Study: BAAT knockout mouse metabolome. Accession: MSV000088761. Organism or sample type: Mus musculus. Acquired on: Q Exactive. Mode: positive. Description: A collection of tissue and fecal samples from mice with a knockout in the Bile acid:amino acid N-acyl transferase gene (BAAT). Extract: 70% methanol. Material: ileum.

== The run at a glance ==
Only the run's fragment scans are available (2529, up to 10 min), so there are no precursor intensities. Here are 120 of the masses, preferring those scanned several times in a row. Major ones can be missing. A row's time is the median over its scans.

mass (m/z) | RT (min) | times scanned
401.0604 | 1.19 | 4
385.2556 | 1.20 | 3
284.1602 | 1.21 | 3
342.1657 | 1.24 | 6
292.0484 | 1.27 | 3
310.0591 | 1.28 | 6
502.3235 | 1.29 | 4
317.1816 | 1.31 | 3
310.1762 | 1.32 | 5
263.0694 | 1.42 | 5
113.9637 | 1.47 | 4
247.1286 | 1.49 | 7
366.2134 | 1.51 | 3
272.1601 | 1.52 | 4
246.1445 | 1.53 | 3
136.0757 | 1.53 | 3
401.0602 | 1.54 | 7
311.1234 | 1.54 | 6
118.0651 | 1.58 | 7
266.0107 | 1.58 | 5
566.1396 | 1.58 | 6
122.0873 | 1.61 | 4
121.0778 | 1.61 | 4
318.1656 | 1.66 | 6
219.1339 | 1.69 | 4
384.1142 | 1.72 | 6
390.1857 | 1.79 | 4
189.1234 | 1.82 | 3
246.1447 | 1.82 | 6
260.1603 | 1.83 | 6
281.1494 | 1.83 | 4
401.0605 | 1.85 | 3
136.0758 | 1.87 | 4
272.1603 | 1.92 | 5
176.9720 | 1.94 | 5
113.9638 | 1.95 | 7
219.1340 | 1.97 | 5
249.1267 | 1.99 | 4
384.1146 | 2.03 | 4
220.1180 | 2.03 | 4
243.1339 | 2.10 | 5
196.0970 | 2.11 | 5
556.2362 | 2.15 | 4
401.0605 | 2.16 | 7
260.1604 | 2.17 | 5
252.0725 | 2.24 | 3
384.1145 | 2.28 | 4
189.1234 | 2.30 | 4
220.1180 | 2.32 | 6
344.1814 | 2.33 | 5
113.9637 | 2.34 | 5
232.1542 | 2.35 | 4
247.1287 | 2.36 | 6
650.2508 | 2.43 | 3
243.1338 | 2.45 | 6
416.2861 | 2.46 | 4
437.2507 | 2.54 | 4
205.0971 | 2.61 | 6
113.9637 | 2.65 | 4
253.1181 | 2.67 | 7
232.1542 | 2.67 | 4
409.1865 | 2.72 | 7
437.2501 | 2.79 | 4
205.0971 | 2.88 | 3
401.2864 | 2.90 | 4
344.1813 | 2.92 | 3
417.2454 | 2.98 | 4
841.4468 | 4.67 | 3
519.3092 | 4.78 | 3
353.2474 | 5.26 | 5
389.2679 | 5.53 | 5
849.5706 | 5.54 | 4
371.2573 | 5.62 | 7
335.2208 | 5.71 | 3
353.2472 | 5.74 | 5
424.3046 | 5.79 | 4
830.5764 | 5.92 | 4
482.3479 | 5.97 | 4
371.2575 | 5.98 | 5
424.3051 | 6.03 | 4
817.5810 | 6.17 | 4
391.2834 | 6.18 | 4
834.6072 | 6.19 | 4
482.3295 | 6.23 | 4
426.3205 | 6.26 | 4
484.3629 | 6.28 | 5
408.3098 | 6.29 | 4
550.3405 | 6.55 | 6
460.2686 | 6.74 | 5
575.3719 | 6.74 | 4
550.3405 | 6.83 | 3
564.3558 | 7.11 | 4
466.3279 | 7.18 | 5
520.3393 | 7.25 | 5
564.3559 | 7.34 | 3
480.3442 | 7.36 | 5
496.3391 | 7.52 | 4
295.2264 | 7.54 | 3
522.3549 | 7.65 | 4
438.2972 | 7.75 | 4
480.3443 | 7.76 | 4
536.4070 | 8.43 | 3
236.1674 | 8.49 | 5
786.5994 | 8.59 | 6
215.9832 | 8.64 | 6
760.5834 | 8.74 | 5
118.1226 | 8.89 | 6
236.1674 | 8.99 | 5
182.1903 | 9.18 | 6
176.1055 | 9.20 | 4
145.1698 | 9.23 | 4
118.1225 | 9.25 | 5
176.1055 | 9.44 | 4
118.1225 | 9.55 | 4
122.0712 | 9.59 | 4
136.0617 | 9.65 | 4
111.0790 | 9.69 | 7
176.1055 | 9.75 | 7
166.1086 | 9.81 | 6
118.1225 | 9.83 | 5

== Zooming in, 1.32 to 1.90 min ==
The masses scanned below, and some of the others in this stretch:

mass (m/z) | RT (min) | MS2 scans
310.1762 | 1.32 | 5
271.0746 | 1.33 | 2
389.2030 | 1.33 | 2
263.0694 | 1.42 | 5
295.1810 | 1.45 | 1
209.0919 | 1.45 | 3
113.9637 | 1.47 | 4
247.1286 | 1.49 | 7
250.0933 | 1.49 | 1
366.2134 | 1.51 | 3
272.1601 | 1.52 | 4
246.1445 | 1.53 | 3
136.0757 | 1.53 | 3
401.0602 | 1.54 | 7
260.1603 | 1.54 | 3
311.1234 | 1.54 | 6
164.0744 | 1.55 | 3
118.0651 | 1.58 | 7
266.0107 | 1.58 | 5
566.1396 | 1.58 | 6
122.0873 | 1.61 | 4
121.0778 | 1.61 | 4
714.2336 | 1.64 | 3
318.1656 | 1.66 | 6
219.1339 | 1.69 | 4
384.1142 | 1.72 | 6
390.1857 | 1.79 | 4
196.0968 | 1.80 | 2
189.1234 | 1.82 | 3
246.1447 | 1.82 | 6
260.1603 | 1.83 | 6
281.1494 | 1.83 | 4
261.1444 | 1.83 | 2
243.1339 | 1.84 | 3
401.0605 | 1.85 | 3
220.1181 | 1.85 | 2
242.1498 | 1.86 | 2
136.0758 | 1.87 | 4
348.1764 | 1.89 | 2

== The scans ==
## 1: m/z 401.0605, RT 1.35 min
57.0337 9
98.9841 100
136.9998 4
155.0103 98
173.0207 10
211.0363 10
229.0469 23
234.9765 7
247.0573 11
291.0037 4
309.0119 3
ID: Tentatively bis(glycerophospho)glycerol, O=P(O)(OCC(O)CO)OCC(O)COP(=O)(O)OCC(O)CO (C9H22O13P2, [M+H]+). Estimated probability 0.63.
Peak formulas, by exact mass: 291.0037 C6H13O9P2+; 247.0573 C6H16O8P+; 234.9765 C3H9O8P2+; 229.0469 C6H14O7P+; 211.0363 C6H12O6P+; 173.0207 C3H10O6P+; 155.0103 C3H8O5P+; 98.9841 H4O4P+; 57.0337 C3H5O+
Ranked candidates for C9H22O13P2 [M+H]+: bis(glycerophospho)glycerol, O=P(O)(OCC(O)CO)OCC(O)COP(=O)(O)OCC(O)CO: 63%; O=P(O)(OCC(O)CO)OP(=O)(OCC(O)CO)OCC(O)CO: 8%; none of these: 29%

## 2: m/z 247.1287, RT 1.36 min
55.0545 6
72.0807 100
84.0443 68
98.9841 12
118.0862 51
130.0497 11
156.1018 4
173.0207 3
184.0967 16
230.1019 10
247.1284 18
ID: [M+H]+ of C10H18N2O5, probably gamma-glutamylvaline, CC(C)C(NC(=O)CCC(N)C(=O)O)C(=O)O. Estimated probability 0.71.
Peak formulas, by exact mass: 247.1284 C10H19N2O5+ (precursor); 230.1019 C10H16NO5+ loss of NH3; 184.0967 C9H14NO3+ loss of CH5NO2; 156.1018 C8H14NO2+ loss of C2H5NO3; 130.0497 C5H8NO3+ from *C(=O)CCC(N)C(=O)O; 118.0862 C5H12NO2+ from *NC(C(=O)O)C(C)C; 84.0443 C4H6NO+; 72.0807 C4H10N+ valine immonium; 55.0545 C4H7+
Ranked candidates for C10H18N2O5 [M+H]+: gamma-glutamylvaline, CC(C)C(NC(=O)CCC(N)C(=O)O)C(=O)O: 71%; 2-amino-5-[[(1S)-1-carboxybutyl]amino]-5-oxopentanoic acid, CCCC(NC(=O)CCC(N)C(=O)O)C(=O)O: 4%; none of these: 25%

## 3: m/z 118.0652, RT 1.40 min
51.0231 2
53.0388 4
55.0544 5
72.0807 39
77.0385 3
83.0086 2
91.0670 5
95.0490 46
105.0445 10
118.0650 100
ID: Composition C8H8N+; not identified further.

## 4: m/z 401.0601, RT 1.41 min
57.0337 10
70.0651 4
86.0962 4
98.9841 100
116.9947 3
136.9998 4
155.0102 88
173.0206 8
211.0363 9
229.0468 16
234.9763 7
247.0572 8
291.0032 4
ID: Tentatively bis(glycerophospho)glycerol, O=P(O)(OCC(O)CO)OCC(O)COP(=O)(O)OCC(O)CO (C9H22O13P2, [M+H]+). Estimated probability 0.63.
Peak formulas, by exact mass: 291.0032 C6H13O9P2+; 247.0572 C6H16O8P+; 234.9763 C3H9O8P2+; 229.0468 C6H14O7P+; 211.0363 C6H12O6P+; 173.0206 C3H10O6P+; 155.0102 C3H8O5P+; 98.9841 H4O4P+; 57.0337 C3H5O+
Ranked candidates for C9H22O13P2 [M+H]+: bis(glycerophospho)glycerol, O=P(O)(OCC(O)CO)OCC(O)COP(=O)(O)OCC(O)CO: 63%; O=P(O)(OCC(O)CO)OP(=O)(OCC(O)CO)OCC(O)CO: 8%; none of these: 29%

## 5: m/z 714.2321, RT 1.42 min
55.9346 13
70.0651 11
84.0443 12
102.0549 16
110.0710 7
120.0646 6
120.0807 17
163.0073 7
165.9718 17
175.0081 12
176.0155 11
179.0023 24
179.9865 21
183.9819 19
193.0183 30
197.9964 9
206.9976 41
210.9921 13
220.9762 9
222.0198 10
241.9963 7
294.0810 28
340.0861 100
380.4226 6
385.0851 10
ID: Fragments with one fitting formula: 120.0807 C8H10N+, 110.0710 C5H8N3+, 102.0549 C4H8NO2+, 84.0443 C4H6NO+, 70.0651 C4H8N+.

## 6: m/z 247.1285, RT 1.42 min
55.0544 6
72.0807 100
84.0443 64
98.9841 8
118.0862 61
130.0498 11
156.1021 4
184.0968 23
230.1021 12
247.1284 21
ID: [M+H]+ of C10H18N2O5, probably gamma-glutamylvaline, CC(C)C(NC(=O)CCC(N)C(=O)O)C(=O)O. Estimated probability 0.71. Likely class: Carboxylic acids and derivatives.
Peak formulas, by exact mass: 247.1284 C10H19N2O5+ (precursor); 230.1021 C10H16NO5+ loss of NH3; 184.0968 C9H14NO3+ loss of CH5NO2; 156.1021 C8H14NO2+ loss of C2H5NO3; 130.0498 C5H8NO3+ from *C(=O)CCC(N)C(=O)O; 118.0862 C5H12NO2+ from *NC(C(=O)O)C(C)C; 84.0443 C4H6NO+; 72.0807 C4H10N+ valine immonium; 55.0544 C4H7+
Ranked candidates for C10H18N2O5 [M+H]+: gamma-glutamylvaline, CC(C)C(NC(=O)CCC(N)C(=O)O)C(=O)O: 71%; 2-amino-5-[[(1S)-1-carboxybutyl]amino]-5-oxopentanoic acid, CCCC(NC(=O)CCC(N)C(=O)O)C(=O)O: 4%; none of these: 25%

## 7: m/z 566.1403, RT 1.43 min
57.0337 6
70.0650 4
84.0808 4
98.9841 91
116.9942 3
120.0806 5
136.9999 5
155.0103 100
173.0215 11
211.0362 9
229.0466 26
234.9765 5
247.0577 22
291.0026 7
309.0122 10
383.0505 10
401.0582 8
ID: Fragments with one fitting formula: 120.0806 C8H10N+, 57.0337 C3H5O+.

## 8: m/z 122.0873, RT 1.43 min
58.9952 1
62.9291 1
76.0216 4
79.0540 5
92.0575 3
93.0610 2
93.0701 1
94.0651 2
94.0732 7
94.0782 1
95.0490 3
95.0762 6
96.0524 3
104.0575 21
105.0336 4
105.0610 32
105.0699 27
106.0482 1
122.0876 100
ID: Mass differences fit NH3 to 105.0610, HCN to 95.0762.

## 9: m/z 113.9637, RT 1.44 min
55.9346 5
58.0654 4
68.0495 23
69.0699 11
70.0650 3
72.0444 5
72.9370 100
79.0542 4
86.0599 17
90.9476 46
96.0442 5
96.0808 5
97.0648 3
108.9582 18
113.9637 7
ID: Likely iron adduct ion: FeC2H4NO+. Estimated probability 0.97.

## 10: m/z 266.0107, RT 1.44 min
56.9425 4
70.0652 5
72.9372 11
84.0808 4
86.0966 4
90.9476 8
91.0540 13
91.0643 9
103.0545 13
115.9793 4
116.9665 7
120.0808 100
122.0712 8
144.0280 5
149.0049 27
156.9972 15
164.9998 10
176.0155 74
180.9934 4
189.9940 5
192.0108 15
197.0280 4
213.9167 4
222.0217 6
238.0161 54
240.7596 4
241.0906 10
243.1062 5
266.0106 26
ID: Likely iron adduct ion: FeC10H12NO4+. Estimated probability 0.74.

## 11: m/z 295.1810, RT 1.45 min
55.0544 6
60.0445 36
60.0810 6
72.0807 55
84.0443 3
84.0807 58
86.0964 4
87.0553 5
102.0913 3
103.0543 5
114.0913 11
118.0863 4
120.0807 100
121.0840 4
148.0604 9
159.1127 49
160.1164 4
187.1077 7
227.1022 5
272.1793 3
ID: Fragments with one fitting formula: 159.1127 C7H15N2O2+, 120.0807 C8H10N+, 114.0913 C6H12NO+, 103.0543 C8H7+, 87.0553 C3H7N2O+, 84.0807 C5H10N+, 72.0807 C4H10N+, 60.0810 C3H10N+, 60.0445 C2H6NO+, 55.0544 C4H7+.

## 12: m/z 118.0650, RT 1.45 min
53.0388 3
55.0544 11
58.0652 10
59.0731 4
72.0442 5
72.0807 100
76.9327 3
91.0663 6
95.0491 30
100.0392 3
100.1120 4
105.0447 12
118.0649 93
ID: Composition C8H8N+; not identified further.

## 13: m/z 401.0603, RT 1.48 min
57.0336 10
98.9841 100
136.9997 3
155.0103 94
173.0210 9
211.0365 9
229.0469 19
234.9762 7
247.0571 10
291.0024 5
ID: Tentatively bis(glycerophospho)glycerol, O=P(O)(OCC(O)CO)OCC(O)COP(=O)(O)OCC(O)CO (C9H22O13P2, [M+H]+). Estimated probability 0.63.
Peak formulas, by exact mass: 291.0024 C6H13O9P2+; 247.0571 C6H16O8P+; 234.9762 C3H9O8P2+; 229.0469 C6H14O7P+; 211.0365 C6H12O6P+; 173.0210 C3H10O6P+; 155.0103 C3H8O5P+; 98.9841 H4O4P+; 57.0336 C3H5O+
Ranked candidates for C9H22O13P2 [M+H]+: bis(glycerophospho)glycerol, O=P(O)(OCC(O)CO)OCC(O)COP(=O)(O)OCC(O)CO: 63%; O=P(O)(OCC(O)CO)OP(=O)(OCC(O)CO)OCC(O)CO: 8%; none of these: 29%

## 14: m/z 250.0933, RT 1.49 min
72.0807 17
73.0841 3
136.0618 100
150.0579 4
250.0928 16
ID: Best ion formula, uncertain: C10H12N5O3+. Estimated probability 0.73.
Peak formulas, by exact mass: 250.0928 C10H12N5O3+ (precursor); 136.0618 C5H6N5+
Ranked candidates for C10H11N5O3 [M+H]+: Nc1ncnc2c1ncn2C1OC(CO)C2OC21: 11%; Nc1ncnc2c1ncn2C1OC(CO)=CC1O: 11%; Nc1ncnc2c1ncn2C1C=C(O)C(CO)O1 (in silico): 6%; none of these: 72%

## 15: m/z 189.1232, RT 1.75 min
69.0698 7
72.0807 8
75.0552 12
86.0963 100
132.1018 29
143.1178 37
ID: C8H17N2O3+; most likely C8H16N2O3 as [M+H]+. No structure assigned. Estimated probability 0.97.
Peak formulas, by exact mass: 143.1178 C7H15N2O+ loss of CH2O2; 132.1018 C6H14NO2+ loss of C2H3NO; 86.0963 C5H12N+; 75.0552 C2H7N2O+; 72.0807 C4H10N+; 69.0698 C5H9+
Ranked candidates for C8H16N2O3 [M+H]+: Gly-Ile, CCC(C)C(NC(=O)CN)C(=O)O: 8%; Gly-Leu, CC(C)CC(NC(=O)CN)C(=O)O: 8%; none of these: 84%

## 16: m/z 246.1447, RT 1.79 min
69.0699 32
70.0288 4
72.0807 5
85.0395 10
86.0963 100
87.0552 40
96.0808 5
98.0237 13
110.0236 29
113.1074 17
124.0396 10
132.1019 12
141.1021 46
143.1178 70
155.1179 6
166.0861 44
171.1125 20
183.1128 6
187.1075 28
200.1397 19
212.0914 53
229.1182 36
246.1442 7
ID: C10H20N3O4+; most likely C10H19N3O4 as [M+H]+. No structure assigned. Estimated probability 0.99.
Peak formulas, by exact mass: 246.1442 C10H20N3O4+ (precursor); 229.1182 C10H17N2O4+ loss of NH3; 200.1397 C9H18N3O2+ loss of CH2O2; 187.1075 C8H15N2O3+ loss of C2H5NO; 183.1128 C9H15N2O2+ loss of CH5NO2; 171.1125 C8H15N2O2+ loss of C2H5NO2; 166.0861 C9H12NO2+; 155.1179 C8H15N2O+ loss of C2H5NO3; 143.1178 C7H15N2O+; 141.1021 C7H13N2O+; 132.1019 C6H14NO2+; 124.0396 C6H6NO2+; 113.1074 C6H13N2+; 110.0236 C5H4NO2+; 98.0237 C4H4NO2+; 96.0808 C6H10N+; 87.0552 C3H7N2O+; 86.0963 C5H12N+; 85.0395 C3H5N2O+; 72.0807 C4H10N+; 70.0288 C3H4NO+; 69.0699 C5H9+

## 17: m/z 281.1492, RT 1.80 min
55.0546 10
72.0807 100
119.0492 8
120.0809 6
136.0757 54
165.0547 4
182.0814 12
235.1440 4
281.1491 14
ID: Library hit: Val-Tyr; C14H20N2O4; [M+H]+; CC(C)C(N)C(=O)NC(Cc1ccc(O)cc1)C(=O)O.
Peak formulas, by exact mass: 281.1491 C14H21N2O4+ (precursor); 235.1440 C13H19N2O2+ loss of CH2O2; 182.0814 C9H12NO3+ from *NC(Cc1ccc(O)cc1)C(=O)O; 165.0547 C9H9O3+ from *C(Cc1ccc(O)cc1)C(=O)O; 136.0757 C8H10NO+ tyrosine immonium; 119.0492 C8H7O+; 72.0807 C4H10N+ valine immonium; 55.0546 C4H7+

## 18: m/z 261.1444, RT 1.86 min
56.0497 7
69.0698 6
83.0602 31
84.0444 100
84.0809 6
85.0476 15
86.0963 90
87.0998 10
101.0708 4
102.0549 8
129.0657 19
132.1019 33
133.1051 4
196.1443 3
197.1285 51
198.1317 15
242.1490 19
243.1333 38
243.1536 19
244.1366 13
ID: C11H21N2O5+; most likely C11H20N2O5 as [M+H]+. No structure assigned. Estimated probability 1.00.
Peak formulas, by exact mass: 243.1333 C11H19N2O4+ loss of H2O; 197.1285 C10H17N2O2+ loss of CH2O2 + H2O; 132.1019 C6H14NO2+; 129.0657 C5H9N2O2+; 102.0549 C4H8NO2+; 101.0708 C4H9N2O+; 86.0963 C5H12N+; 84.0809 C5H10N+; 84.0444 C4H6NO+; 83.0602 C4H7N2+; 69.0698 C5H9+; 56.0497 C3H6N+
Ranked candidates for C11H20N2O5 [M+H]+: glutamylisoleucine, CCC(C)C(NC(=O)C(N)CCC(=O)O)C(=O)O: 43%; Glu-Leu, CC(C)CC(NC(=O)C(N)CCC(=O)O)C(=O)O: 3%; gamma-Glu-Ile, CCC(C)C(NC(=O)CCC(N)C(=O)O)C(=O)O: 3%; none of these: 51%

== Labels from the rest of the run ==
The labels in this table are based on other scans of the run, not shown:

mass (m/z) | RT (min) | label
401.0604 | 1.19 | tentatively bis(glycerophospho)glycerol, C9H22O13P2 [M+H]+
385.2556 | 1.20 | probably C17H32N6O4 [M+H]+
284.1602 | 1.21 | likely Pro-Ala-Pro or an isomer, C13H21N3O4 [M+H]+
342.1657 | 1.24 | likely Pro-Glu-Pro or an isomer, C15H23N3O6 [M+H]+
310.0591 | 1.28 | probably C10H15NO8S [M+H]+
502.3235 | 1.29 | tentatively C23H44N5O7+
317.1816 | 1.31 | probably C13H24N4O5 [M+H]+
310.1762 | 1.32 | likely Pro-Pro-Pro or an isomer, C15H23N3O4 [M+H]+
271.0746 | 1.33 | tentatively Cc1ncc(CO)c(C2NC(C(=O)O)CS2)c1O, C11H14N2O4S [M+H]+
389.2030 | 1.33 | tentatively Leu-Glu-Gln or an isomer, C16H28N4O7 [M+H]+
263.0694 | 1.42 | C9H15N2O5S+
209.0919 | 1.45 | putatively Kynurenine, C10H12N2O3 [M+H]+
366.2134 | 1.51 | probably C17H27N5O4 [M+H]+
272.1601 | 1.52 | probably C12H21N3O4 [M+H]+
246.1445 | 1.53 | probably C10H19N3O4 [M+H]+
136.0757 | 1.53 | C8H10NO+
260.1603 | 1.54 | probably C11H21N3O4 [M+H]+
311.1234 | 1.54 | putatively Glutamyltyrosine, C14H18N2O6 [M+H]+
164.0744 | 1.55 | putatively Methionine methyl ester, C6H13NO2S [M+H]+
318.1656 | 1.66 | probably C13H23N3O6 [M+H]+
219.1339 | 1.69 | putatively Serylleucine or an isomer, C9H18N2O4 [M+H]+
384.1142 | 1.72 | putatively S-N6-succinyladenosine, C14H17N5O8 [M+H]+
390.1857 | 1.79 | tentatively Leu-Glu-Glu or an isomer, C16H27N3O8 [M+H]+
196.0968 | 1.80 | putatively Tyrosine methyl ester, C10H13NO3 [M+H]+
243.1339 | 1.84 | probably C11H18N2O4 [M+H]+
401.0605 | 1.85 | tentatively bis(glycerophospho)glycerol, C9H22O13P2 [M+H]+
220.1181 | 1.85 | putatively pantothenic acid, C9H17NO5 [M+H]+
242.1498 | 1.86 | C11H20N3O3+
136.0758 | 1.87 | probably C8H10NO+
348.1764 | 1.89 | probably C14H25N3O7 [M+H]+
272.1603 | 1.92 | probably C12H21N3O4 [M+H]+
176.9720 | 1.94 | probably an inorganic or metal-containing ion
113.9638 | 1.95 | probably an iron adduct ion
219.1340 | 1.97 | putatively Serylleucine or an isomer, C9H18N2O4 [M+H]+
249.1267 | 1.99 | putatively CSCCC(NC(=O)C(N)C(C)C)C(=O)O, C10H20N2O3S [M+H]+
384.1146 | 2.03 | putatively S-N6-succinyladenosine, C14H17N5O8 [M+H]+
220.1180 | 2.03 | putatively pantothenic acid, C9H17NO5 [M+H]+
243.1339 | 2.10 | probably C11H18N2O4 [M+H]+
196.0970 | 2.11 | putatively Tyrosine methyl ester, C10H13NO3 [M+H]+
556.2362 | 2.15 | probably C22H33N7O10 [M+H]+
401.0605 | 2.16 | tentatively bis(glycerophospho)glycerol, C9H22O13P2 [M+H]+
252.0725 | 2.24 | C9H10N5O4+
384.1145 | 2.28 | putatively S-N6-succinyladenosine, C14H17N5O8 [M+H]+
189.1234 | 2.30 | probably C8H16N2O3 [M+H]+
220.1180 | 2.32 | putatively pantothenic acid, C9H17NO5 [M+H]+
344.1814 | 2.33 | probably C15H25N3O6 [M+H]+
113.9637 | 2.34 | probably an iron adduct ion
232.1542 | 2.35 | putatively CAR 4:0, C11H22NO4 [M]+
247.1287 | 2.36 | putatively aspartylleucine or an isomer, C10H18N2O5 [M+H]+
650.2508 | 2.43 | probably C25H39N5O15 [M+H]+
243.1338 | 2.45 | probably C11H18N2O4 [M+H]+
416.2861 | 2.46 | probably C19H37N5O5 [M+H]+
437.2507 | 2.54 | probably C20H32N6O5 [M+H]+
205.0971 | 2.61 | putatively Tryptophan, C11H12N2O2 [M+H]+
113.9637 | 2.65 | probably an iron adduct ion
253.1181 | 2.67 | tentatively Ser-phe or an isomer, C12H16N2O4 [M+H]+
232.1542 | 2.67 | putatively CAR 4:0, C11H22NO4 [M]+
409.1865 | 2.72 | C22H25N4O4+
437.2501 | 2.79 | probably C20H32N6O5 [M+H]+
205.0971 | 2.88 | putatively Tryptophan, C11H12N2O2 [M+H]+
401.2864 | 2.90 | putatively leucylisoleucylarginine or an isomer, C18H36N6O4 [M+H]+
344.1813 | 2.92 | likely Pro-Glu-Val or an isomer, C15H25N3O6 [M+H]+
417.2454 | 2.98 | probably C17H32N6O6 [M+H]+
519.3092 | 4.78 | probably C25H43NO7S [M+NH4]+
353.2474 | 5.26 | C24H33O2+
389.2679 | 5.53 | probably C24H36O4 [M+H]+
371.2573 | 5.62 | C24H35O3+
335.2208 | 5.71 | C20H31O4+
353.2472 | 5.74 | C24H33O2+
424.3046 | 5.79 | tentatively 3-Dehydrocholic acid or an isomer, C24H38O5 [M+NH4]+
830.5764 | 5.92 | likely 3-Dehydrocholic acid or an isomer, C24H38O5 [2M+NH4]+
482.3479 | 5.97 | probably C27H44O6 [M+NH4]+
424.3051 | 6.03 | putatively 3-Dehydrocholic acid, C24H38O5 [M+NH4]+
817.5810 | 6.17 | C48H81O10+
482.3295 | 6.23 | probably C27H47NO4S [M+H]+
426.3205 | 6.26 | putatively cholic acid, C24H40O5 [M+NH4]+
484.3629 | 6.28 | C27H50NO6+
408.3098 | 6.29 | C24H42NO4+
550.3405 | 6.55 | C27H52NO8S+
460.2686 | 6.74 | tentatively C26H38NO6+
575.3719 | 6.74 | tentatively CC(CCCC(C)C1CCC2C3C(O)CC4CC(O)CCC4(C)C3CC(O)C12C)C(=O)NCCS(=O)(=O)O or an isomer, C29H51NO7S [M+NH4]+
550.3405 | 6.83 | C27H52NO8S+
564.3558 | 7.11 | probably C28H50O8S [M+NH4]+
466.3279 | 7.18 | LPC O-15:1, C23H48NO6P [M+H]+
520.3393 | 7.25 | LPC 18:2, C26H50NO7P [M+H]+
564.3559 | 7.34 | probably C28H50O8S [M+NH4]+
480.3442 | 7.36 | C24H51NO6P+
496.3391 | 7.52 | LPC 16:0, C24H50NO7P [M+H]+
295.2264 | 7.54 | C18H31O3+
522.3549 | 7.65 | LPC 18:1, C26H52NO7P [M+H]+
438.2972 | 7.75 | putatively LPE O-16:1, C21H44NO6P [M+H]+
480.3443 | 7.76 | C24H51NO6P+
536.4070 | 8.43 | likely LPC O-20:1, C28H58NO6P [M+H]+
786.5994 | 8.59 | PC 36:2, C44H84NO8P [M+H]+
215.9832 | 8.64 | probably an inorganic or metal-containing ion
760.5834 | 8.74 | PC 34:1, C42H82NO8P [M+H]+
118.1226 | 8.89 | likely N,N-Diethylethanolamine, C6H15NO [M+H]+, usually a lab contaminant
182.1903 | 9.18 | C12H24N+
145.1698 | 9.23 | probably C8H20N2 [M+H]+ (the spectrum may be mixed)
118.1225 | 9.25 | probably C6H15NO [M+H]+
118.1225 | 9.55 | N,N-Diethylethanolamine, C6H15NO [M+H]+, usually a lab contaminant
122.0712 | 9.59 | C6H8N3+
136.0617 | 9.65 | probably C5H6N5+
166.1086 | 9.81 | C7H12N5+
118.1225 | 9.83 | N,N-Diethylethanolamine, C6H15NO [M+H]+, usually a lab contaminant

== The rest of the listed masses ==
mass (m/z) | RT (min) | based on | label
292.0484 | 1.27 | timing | probably [M+H-H2O]+ of the molecule that gives 310.0591 (C10H15NO8S)
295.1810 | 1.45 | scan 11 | unassigned
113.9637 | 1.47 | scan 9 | probably an iron adduct ion
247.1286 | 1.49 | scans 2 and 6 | likely gamma-glutamylvaline, C10H18N2O5 [M+H]+
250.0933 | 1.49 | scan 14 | tentatively C10H12N5O3+
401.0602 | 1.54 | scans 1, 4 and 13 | tentatively bis(glycerophospho)glycerol, C9H22O13P2 [M+H]+
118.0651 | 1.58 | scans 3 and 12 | probably C8H8N+
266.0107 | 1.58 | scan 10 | probably an iron adduct ion
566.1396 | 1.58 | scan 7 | unassigned
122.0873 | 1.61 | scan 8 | unassigned
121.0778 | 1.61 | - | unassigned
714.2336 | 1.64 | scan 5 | unassigned
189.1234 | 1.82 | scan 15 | probably C8H16N2O3 [M+H]+
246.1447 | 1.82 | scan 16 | probably C10H19N3O4 [M+H]+
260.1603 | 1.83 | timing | probably [M+NH4]+ of the molecule that gives 243.1339 (C11H18N2O4)
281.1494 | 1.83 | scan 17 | putatively Val-Tyr, C14H20N2O4 [M+H]+
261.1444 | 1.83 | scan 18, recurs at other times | probably C11H20N2O5 [M+H]+ (perhaps background, or a peak's tail)
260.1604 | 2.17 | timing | probably [M+NH4]+ of the molecule that gives 243.1339 (C11H18N2O4)
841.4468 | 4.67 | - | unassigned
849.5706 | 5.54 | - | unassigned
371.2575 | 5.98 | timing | probably [M+H-2H2O]+ of the molecule that gives 424.3051 (putatively 3-Dehydrocholic acid)
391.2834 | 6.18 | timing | probably [M+H-H2O]+ of the molecule that gives 426.3205 (putatively cholic acid)
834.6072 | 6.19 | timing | probably [2M+NH4]+ of the molecule that gives 426.3205 (putatively cholic acid)
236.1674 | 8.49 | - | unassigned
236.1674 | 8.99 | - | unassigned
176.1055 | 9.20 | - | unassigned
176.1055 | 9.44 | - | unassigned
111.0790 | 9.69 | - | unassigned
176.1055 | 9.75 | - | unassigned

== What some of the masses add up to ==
- At 1.28 min, 2 masses probably come from one molecule, C10H15NO8S: 310.0591 [M+H]+ and 292.0484 [M+H-H2O]+.
- At 1.84 min, 2 masses probably come from one molecule, C11H18N2O4: 243.1339 [M+H]+ and 260.1603 [M+NH4]+.
- At 2.10 min, 2 masses probably come from one molecule, C11H18N2O4: 243.1339 [M+H]+ and 260.1604 [M+NH4]+.
- At 6.03 min, 2 masses probably come from one molecule, putatively 3-Dehydrocholic acid (C24H38O5): 424.3051 [M+NH4]+ and 371.2575 [M+H-2H2O]+.
- At 6.26 min, 3 masses probably come from one molecule, putatively cholic acid (C24H40O5): 426.3205 [M+NH4]+, 391.2834 [M+H-H2O]+ and 834.6072 [2M+NH4]+.